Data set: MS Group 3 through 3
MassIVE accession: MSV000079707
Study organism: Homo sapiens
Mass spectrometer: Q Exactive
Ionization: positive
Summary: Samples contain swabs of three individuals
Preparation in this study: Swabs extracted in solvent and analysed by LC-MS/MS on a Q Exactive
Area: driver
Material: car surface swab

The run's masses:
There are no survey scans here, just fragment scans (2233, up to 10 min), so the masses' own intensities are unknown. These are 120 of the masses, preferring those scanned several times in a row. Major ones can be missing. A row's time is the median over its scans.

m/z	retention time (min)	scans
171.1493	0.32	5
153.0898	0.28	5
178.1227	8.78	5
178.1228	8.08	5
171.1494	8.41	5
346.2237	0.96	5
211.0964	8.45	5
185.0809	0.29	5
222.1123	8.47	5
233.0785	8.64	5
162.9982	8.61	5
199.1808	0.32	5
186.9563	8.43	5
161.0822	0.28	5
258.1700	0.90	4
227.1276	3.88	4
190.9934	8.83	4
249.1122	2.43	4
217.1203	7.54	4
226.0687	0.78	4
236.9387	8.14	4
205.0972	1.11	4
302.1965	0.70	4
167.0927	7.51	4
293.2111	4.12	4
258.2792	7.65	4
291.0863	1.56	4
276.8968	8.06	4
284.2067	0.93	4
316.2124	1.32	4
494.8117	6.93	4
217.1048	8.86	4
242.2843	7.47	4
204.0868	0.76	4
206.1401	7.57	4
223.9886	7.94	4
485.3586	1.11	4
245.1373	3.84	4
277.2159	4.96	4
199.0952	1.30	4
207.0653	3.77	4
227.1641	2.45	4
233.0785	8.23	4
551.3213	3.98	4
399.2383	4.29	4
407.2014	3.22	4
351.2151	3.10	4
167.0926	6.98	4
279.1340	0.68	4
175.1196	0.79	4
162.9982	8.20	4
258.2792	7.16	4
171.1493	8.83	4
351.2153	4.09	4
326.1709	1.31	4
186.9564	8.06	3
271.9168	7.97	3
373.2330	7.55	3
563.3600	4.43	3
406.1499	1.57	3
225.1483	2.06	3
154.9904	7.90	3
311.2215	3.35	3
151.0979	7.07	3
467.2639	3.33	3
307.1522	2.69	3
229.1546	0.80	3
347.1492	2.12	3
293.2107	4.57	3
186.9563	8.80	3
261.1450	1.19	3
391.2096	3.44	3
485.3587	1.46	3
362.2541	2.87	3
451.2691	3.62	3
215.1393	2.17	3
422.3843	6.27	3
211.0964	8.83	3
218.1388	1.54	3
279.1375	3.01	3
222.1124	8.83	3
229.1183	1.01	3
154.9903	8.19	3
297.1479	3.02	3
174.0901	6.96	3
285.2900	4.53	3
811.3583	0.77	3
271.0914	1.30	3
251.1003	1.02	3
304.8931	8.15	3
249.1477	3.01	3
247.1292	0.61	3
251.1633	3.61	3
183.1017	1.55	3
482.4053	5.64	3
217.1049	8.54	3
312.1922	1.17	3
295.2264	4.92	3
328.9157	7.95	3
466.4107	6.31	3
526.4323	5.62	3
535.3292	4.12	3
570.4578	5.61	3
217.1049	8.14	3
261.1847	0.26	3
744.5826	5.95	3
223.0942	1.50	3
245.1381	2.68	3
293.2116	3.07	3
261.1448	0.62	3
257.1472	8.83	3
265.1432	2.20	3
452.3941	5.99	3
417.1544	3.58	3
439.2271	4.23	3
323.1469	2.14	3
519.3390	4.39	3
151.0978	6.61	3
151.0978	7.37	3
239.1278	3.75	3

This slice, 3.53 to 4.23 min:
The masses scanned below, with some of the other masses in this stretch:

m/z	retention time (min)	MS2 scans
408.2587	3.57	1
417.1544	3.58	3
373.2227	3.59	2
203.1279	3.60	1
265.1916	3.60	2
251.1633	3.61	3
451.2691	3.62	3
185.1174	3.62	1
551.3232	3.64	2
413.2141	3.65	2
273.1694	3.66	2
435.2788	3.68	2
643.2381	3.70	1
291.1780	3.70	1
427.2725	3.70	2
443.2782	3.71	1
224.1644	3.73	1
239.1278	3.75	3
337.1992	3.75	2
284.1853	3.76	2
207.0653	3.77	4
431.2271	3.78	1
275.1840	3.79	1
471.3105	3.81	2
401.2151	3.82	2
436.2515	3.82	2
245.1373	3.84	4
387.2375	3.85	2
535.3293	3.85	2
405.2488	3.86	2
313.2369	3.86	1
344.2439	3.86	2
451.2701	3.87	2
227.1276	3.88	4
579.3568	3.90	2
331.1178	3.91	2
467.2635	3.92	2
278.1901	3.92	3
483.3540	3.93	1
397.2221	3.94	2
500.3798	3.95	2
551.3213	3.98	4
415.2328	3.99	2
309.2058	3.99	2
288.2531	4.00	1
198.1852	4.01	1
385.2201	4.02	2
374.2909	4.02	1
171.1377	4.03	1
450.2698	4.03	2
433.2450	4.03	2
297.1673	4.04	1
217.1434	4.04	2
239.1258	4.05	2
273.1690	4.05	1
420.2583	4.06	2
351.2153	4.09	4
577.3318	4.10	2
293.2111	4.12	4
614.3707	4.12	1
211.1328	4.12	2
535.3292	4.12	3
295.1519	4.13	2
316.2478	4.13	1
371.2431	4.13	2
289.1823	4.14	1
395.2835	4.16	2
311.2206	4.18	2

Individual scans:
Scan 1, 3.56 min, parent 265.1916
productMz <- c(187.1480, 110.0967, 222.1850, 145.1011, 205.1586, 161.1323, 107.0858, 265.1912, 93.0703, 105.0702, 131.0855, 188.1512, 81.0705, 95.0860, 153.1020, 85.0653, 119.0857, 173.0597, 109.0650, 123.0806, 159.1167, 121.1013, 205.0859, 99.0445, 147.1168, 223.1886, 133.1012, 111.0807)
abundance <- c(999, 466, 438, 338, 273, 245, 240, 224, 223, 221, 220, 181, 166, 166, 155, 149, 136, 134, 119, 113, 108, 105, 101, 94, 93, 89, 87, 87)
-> Level 4: C15H25N2O2+.

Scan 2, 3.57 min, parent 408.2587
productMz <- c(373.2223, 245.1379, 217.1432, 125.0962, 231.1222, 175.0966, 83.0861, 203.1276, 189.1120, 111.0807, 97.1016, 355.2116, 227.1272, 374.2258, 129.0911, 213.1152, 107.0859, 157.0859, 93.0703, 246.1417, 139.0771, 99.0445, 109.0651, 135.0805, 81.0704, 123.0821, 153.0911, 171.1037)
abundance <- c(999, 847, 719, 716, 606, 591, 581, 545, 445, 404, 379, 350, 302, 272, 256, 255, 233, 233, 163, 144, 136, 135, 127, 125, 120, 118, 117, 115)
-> Peaks explained: 373.2223 C19H33O7+, 245.1379 C12H21O5+, 231.1222 C11H19O5+, 217.1432 C11H21O4+, 175.0966 C8H15O4+, 83.0861 C6H11+. Ion formula C19H38NO8+; adduct and structure open.

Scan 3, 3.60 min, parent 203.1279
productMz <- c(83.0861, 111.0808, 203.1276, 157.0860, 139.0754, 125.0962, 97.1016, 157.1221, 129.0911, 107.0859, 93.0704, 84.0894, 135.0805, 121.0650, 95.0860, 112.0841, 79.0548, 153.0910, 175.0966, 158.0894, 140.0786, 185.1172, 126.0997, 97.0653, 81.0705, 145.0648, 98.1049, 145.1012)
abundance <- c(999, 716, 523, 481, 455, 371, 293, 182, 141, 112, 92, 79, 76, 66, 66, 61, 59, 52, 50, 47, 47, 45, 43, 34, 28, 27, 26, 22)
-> Peaks explained: 157.1221 C9H17O2+, 157.0860 C8H13O3+, 139.0754 C8H11O2+, 111.0808 C7H11O+, 97.1016 C7H13+, 83.0861 C6H11+. Ion formula C10H19O4+; adduct and structure open.

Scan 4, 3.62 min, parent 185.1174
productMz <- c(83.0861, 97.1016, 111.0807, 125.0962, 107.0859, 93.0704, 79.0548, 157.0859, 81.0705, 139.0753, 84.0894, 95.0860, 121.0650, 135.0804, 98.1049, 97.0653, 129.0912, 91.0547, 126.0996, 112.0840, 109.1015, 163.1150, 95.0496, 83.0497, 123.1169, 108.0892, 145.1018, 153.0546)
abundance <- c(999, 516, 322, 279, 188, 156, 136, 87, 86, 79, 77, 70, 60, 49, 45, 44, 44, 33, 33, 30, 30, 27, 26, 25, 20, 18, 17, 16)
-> Assigned product ions: 111.0807 C7H11O+, 97.1016 C7H13+, 83.0861 C6H11+. [M+H-H2O]+ of C10H18O4; best candidate, uncertain: COC(=O)CCCCCCCC(=O)O.
Chance of each structure for C10H18O4 [M+H-H2O]+:
- COC(=O)CCCCCCCC(=O)O (57%)
- Sebacic acid, O=C(O)CCCCCCCCC(=O)O (6%)
- not listed (37%)

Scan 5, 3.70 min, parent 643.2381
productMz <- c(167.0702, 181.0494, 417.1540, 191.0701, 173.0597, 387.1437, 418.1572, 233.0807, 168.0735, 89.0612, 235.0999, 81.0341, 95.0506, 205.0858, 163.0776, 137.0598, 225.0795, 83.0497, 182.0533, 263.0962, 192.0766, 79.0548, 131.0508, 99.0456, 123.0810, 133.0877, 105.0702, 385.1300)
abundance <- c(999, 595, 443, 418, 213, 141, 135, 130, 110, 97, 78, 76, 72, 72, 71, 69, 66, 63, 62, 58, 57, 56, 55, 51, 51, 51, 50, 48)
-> Likely formula C33H38O13 ([M+H]+, ion C33H39O13+). Likely class: Furanoid lignans.

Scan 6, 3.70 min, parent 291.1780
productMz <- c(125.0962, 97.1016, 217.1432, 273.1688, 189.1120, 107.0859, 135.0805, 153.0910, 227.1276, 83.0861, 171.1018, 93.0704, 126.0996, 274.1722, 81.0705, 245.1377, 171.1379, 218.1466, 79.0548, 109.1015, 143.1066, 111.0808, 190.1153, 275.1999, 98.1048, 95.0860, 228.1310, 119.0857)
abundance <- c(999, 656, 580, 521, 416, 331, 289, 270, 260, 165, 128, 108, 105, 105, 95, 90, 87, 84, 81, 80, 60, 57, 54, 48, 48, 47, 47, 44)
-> Mass differences fit H2O to 273.1688. By mass alone: 135.0805 C9H11O+, 107.0859 C8H11+, 97.1016 C7H13+, 93.0704 C7H9+, 83.0861 C6H11+.

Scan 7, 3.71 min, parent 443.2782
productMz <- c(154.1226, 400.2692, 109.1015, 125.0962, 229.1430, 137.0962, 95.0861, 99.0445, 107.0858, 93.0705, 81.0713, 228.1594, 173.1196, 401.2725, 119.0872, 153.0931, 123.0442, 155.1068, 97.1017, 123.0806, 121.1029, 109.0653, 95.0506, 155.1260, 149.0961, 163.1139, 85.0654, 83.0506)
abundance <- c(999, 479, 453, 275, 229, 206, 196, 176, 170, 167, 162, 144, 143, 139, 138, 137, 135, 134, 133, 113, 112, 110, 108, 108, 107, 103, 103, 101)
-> By mass alone: 137.0962 C9H13O+, 109.1015 C8H13+, 107.0858 C8H11+, 99.0445 C5H7O2+, 95.0861 C7H11+.

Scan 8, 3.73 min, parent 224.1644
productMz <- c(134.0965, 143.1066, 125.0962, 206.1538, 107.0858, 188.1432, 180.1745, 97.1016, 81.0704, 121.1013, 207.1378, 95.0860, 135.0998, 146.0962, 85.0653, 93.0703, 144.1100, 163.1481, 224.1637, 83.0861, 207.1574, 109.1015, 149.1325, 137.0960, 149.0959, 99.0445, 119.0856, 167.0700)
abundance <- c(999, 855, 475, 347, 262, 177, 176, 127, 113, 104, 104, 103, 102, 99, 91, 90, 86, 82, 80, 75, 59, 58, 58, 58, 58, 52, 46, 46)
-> Ion formula C13H22NO2+; adduct and structure open.

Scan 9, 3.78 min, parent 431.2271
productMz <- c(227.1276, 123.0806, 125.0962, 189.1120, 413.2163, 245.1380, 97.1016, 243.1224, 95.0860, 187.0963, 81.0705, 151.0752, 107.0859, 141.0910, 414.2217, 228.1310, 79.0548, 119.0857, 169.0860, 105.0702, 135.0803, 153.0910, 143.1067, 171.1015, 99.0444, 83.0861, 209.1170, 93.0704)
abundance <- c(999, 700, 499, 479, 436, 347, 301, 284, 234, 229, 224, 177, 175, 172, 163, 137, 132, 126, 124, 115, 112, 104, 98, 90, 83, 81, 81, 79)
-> Ion formula C21H35O9+; adduct and structure open.

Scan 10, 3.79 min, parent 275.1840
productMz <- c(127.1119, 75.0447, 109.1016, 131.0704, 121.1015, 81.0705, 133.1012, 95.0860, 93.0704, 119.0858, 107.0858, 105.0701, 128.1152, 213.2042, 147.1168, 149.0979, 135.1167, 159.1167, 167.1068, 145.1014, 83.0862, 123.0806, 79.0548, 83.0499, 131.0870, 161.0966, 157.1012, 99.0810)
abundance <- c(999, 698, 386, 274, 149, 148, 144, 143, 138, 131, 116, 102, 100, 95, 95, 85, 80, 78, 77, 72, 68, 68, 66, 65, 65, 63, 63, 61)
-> By mass alone: 131.0704 C6H11O3+, 127.1119 C8H15O+, 121.1015 C9H13+, 109.1016 C8H13+, 75.0447 C3H7O2+. Formula candidates: C14H27O5+ 0.35.

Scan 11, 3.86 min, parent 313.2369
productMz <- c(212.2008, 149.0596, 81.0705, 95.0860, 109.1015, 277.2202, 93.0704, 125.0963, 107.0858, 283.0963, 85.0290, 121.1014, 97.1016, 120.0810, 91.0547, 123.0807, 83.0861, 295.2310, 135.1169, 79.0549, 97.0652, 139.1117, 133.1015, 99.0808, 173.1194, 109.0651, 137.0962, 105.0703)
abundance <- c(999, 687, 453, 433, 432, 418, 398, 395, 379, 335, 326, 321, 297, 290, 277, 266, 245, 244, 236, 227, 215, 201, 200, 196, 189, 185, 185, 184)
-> By mass alone: 109.1015 C8H13+, 107.0858 C8H11+, 95.0860 C7H11+, 93.0704 C7H9+, 81.0705 C6H9+.

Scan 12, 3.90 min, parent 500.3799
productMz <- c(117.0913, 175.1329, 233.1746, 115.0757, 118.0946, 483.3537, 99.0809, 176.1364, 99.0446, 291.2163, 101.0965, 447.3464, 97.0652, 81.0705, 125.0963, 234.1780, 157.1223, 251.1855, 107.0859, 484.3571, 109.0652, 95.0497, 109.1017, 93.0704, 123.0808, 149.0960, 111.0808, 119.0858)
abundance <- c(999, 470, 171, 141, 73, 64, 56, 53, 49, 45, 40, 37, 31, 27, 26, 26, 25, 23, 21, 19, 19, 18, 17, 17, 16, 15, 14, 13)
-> Likely PPG (8), CC(O)COC(C)COC(C)COC(C)COC(C)COC(C)COC(C)COC(C)CO (C24H50O9, [M+NH4]+). Likely class: Organooxygen compounds.
Chance of each structure for C24H50O9 [M+NH4]+:
- PPG (8), CC(O)COC(C)COC(C)COC(C)COC(C)COC(C)COC(C)COC(C)CO (75%)
- OCCCOCCCOCCCOCCCOCCCOCCCOCCCOCCCO (5%)
- CC(O)COC(C)COC(C)COC(C)COCC(C)OCC(C)OCC(C)OCC(C)O (4%)
- not listed (16%)

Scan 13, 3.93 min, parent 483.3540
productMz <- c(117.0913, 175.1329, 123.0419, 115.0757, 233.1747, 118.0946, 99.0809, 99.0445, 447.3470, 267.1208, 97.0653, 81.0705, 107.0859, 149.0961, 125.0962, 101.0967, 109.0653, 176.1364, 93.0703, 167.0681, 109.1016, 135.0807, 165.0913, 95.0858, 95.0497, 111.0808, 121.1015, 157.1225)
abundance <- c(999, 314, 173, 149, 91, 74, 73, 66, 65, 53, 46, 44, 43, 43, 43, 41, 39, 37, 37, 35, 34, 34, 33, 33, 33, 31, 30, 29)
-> Appears at about the same time as scan 12, and the two masses fit one molecule, C24H50O9, as [M+NH4]+ there and [M+H]+ here. So this ion is probably C24H51O9+.

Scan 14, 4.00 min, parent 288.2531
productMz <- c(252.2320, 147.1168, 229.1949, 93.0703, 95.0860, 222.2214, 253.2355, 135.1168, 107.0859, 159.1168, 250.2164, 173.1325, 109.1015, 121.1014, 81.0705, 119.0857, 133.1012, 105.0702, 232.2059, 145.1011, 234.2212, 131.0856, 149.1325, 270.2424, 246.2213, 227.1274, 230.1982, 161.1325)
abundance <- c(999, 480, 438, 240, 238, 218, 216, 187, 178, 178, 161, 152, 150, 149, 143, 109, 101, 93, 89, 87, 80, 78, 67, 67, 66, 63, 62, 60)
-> Mass differences fit 2 H2O to 252.2320. Assigned product ions: 252.2320 C16H30NO+, 147.1168 C11H15+, 93.0703 C7H9+. Tentative composition C16H34NO3+.

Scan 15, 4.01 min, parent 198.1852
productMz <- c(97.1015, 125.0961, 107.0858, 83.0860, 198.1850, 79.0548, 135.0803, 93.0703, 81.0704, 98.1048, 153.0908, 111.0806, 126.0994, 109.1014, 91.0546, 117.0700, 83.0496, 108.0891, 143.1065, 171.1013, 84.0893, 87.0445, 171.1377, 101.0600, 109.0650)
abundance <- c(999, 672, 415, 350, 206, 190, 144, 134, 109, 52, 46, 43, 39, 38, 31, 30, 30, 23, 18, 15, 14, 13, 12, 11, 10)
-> Assigned product ions: 107.0858 C8H11+, 97.1015 C7H13+. Ion formula C12H24NO+; adduct and structure open.

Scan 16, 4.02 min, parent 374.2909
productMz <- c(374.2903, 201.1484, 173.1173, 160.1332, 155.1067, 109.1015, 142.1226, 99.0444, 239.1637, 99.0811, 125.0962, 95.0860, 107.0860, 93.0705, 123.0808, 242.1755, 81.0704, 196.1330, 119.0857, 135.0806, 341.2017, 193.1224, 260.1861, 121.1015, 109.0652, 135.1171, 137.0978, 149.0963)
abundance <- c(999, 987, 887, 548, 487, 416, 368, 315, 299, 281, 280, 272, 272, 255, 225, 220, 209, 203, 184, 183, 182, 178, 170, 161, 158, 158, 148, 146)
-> Tentative composition C20H40NO5+.

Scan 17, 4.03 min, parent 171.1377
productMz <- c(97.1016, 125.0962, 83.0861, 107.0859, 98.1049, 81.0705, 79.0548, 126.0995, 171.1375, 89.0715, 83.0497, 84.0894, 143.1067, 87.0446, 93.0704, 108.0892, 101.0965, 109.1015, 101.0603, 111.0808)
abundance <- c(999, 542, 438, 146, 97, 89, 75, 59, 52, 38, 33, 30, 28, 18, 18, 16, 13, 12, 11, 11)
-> Ion formula C10H19O2+; adduct and structure open. Likely class: Fatty Acyls. Possibly formed in the source.

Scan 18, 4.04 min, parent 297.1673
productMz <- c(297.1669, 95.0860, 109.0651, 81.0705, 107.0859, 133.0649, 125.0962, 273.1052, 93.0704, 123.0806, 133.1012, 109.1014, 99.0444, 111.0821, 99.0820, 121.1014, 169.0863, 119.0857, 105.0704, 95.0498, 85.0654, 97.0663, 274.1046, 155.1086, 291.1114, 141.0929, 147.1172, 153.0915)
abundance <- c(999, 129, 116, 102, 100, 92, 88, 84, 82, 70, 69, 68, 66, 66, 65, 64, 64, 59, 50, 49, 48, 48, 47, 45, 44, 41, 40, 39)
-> By mass alone: 133.1012 C10H13+, 107.0859 C8H11+, 95.0860 C7H11+, 93.0704 C7H9+, 81.0705 C6H9+.

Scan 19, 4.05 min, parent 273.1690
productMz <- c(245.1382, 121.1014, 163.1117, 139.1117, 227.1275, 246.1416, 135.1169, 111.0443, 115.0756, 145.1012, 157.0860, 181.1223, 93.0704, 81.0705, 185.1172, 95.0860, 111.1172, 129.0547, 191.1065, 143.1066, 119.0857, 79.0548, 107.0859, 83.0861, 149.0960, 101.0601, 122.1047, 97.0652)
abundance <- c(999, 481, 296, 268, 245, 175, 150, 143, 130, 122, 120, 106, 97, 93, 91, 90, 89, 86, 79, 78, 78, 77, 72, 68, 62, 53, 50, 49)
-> Fragment formulas: 245.1382 C12H21O5+, 121.1014 C9H13+. Likely formula C14H24O5 ([M+H]+, ion C14H25O5+).

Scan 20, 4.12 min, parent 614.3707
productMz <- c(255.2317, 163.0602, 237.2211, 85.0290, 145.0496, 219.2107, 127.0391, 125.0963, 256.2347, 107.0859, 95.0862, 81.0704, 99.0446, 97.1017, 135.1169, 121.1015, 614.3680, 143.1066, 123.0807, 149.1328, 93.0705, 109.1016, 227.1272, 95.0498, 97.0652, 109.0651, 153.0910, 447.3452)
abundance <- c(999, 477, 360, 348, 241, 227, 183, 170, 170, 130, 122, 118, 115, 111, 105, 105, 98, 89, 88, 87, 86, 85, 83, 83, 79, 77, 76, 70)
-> Assigned product ions: 255.2317 C16H31O2+, 163.0602 C6H11O5+. Likely formula C28H52O13 ([M+NH4]+, ion C28H56NO13+).

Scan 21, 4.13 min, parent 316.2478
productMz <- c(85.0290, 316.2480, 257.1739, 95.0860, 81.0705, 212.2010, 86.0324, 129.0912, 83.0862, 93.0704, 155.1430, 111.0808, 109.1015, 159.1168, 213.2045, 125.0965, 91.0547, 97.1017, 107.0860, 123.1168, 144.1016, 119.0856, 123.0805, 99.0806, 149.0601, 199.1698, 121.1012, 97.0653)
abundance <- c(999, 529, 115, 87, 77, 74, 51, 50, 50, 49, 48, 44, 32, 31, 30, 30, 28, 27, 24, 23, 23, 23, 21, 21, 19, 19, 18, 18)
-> Fragment formulas: 257.1739 C14H25O4+, 212.2010 C13H26NO+, 129.0912 C7H13O2+, 95.0860 C7H11+, 85.0290 C4H5O2+, 81.0705 C6H9+. acylcarnitine; CAR 10:0; C17H33NO4; [M+H]+.

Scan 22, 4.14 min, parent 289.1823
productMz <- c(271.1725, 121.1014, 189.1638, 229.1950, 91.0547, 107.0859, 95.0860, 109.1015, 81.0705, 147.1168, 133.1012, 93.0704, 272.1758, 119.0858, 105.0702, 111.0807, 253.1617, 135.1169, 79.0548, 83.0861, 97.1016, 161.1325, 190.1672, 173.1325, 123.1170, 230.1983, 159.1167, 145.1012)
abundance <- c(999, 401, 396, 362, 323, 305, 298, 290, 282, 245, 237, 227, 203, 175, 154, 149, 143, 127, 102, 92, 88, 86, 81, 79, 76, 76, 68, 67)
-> Fragment formulas: 271.1725 C15H27O2S+, 189.1638 C14H21+, 121.1014 C9H13+, 91.0547 C7H7+. The ion is best explained as C15H29O3S+.

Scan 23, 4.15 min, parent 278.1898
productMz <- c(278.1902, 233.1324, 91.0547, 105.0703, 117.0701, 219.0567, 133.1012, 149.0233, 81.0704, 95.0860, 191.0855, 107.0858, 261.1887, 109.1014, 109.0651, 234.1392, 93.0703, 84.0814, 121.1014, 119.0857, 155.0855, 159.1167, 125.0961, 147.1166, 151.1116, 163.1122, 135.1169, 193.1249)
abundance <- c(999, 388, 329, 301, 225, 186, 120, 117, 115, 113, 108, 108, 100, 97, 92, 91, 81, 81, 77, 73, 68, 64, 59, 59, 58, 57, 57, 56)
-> Fragment formulas: 233.1324 C18H17+, 133.1012 C10H13+, 117.0701 C9H9+, 105.0703 C8H9+, 91.0547 C7H7+, 81.0704 C6H9+. Ion formula C20H24N+; adduct and structure open. Likely class: Dibenzocycloheptenes.

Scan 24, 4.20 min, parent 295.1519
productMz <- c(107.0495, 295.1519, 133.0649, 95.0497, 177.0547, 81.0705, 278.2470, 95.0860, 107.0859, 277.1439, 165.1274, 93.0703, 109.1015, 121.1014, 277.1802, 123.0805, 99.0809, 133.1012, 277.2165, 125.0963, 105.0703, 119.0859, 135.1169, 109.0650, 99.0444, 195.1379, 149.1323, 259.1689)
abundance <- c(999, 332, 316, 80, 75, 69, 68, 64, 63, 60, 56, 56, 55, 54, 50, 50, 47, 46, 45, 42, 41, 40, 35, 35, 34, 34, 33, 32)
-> Elutes with scan 19, and the two masses fit one molecule, C14H24O5, as [M+H]+ there and [M+Na]+ here. The ion is then C14H24NaO5+.

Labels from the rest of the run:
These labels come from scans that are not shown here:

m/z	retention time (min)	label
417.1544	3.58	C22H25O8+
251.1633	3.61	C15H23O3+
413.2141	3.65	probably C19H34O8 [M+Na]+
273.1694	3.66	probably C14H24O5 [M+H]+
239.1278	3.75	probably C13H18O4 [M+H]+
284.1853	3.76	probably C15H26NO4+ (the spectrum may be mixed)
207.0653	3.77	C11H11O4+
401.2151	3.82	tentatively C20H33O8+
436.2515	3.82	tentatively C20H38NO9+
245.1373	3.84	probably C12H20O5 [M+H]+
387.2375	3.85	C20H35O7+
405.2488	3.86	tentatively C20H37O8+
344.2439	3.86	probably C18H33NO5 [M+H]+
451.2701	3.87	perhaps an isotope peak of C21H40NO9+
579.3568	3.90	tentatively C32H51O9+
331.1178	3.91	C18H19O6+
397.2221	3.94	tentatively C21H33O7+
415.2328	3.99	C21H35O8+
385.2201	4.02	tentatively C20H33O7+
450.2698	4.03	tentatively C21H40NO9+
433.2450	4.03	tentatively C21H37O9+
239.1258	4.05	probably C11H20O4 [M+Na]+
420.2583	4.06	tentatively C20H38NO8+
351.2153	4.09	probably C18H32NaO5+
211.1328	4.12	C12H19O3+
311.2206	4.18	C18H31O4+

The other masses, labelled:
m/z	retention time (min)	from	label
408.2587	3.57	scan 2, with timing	probably [M+NH4]+ of the molecule that gives 413.2141 (C19H34O8)
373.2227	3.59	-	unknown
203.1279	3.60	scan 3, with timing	probably [M+H]+ of the molecule that gives 185.1174 (tentatively COC(=O)CCCCCCCC(=O)O)
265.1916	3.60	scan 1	C15H25N2O2+
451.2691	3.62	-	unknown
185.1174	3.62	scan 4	tentatively COC(=O)CCCCCCCC(=O)O, C10H18O4 [M+H-H2O]+
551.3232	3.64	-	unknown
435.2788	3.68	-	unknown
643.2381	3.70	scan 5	probably C33H38O13 [M+H]+
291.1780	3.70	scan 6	unknown
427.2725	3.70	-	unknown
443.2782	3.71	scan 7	unknown
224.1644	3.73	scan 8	C13H22NO2+
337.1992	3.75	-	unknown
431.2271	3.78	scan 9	C21H35O9+
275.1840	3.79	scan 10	unknown
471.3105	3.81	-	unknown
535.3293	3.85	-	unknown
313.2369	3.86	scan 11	unknown
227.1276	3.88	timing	probably [M+H-H2O]+ of the molecule that gives 245.1373 (C12H20O5)
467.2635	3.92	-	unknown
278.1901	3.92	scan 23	C20H24N+
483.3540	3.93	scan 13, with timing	probably [M+H]+ of the molecule that gives 500.3798 (likely PPG (8)), usually a lab contaminant
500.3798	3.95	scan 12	likely PPG (8), C24H50O9 [M+NH4]+, usually a lab contaminant
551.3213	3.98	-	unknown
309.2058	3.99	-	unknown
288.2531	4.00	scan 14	tentatively C16H34NO3+
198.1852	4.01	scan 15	C12H24NO+
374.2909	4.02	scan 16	tentatively C20H40NO5+
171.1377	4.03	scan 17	C10H19O2+
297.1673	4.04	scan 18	unknown
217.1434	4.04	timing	probably [M+H]+ of the molecule that gives 239.1258 (C11H20O4)
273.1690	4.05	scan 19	probably C14H24O5 [M+H]+
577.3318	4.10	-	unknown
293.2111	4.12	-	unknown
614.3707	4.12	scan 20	probably C28H52O13 [M+NH4]+
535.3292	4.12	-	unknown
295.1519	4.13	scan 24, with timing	probably [M+Na]+ of the molecule that gives 273.1690 (C14H24O5)
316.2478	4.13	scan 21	CAR 10:0, C17H33NO4 [M+H]+
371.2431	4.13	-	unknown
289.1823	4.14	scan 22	C15H29O3S+
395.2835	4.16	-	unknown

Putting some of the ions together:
- At 3.62 min, 2 masses probably come from one molecule, tentatively COC(=O)CCCCCCCC(=O)O (C10H18O4): 185.1174 [M+H-H2O]+ and 203.1279 [M+H]+.
- At 3.65 min, 2 masses probably come from one molecule, C19H34O8: 413.2141 [M+Na]+ and 408.2587 [M+NH4]+.
- At 3.84 min, 2 masses probably come from one molecule, C12H20O5: 245.1373 [M+H]+ and 227.1276 [M+H-H2O]+.
- At 3.95 min, 2 masses probably come from one molecule, likely PPG (8) (C24H50O9), usually a lab contaminant: 500.3798 [M+NH4]+ and 483.3540 [M+H]+.
- At 4.05 min, 2 masses probably come from one molecule, C11H20O4: 239.1258 [M+Na]+ and 217.1434 [M+H]+.
- At 4.05 min, 2 masses probably come from one molecule, C14H24O5: 273.1690 [M+H]+ and 295.1519 [M+Na]+.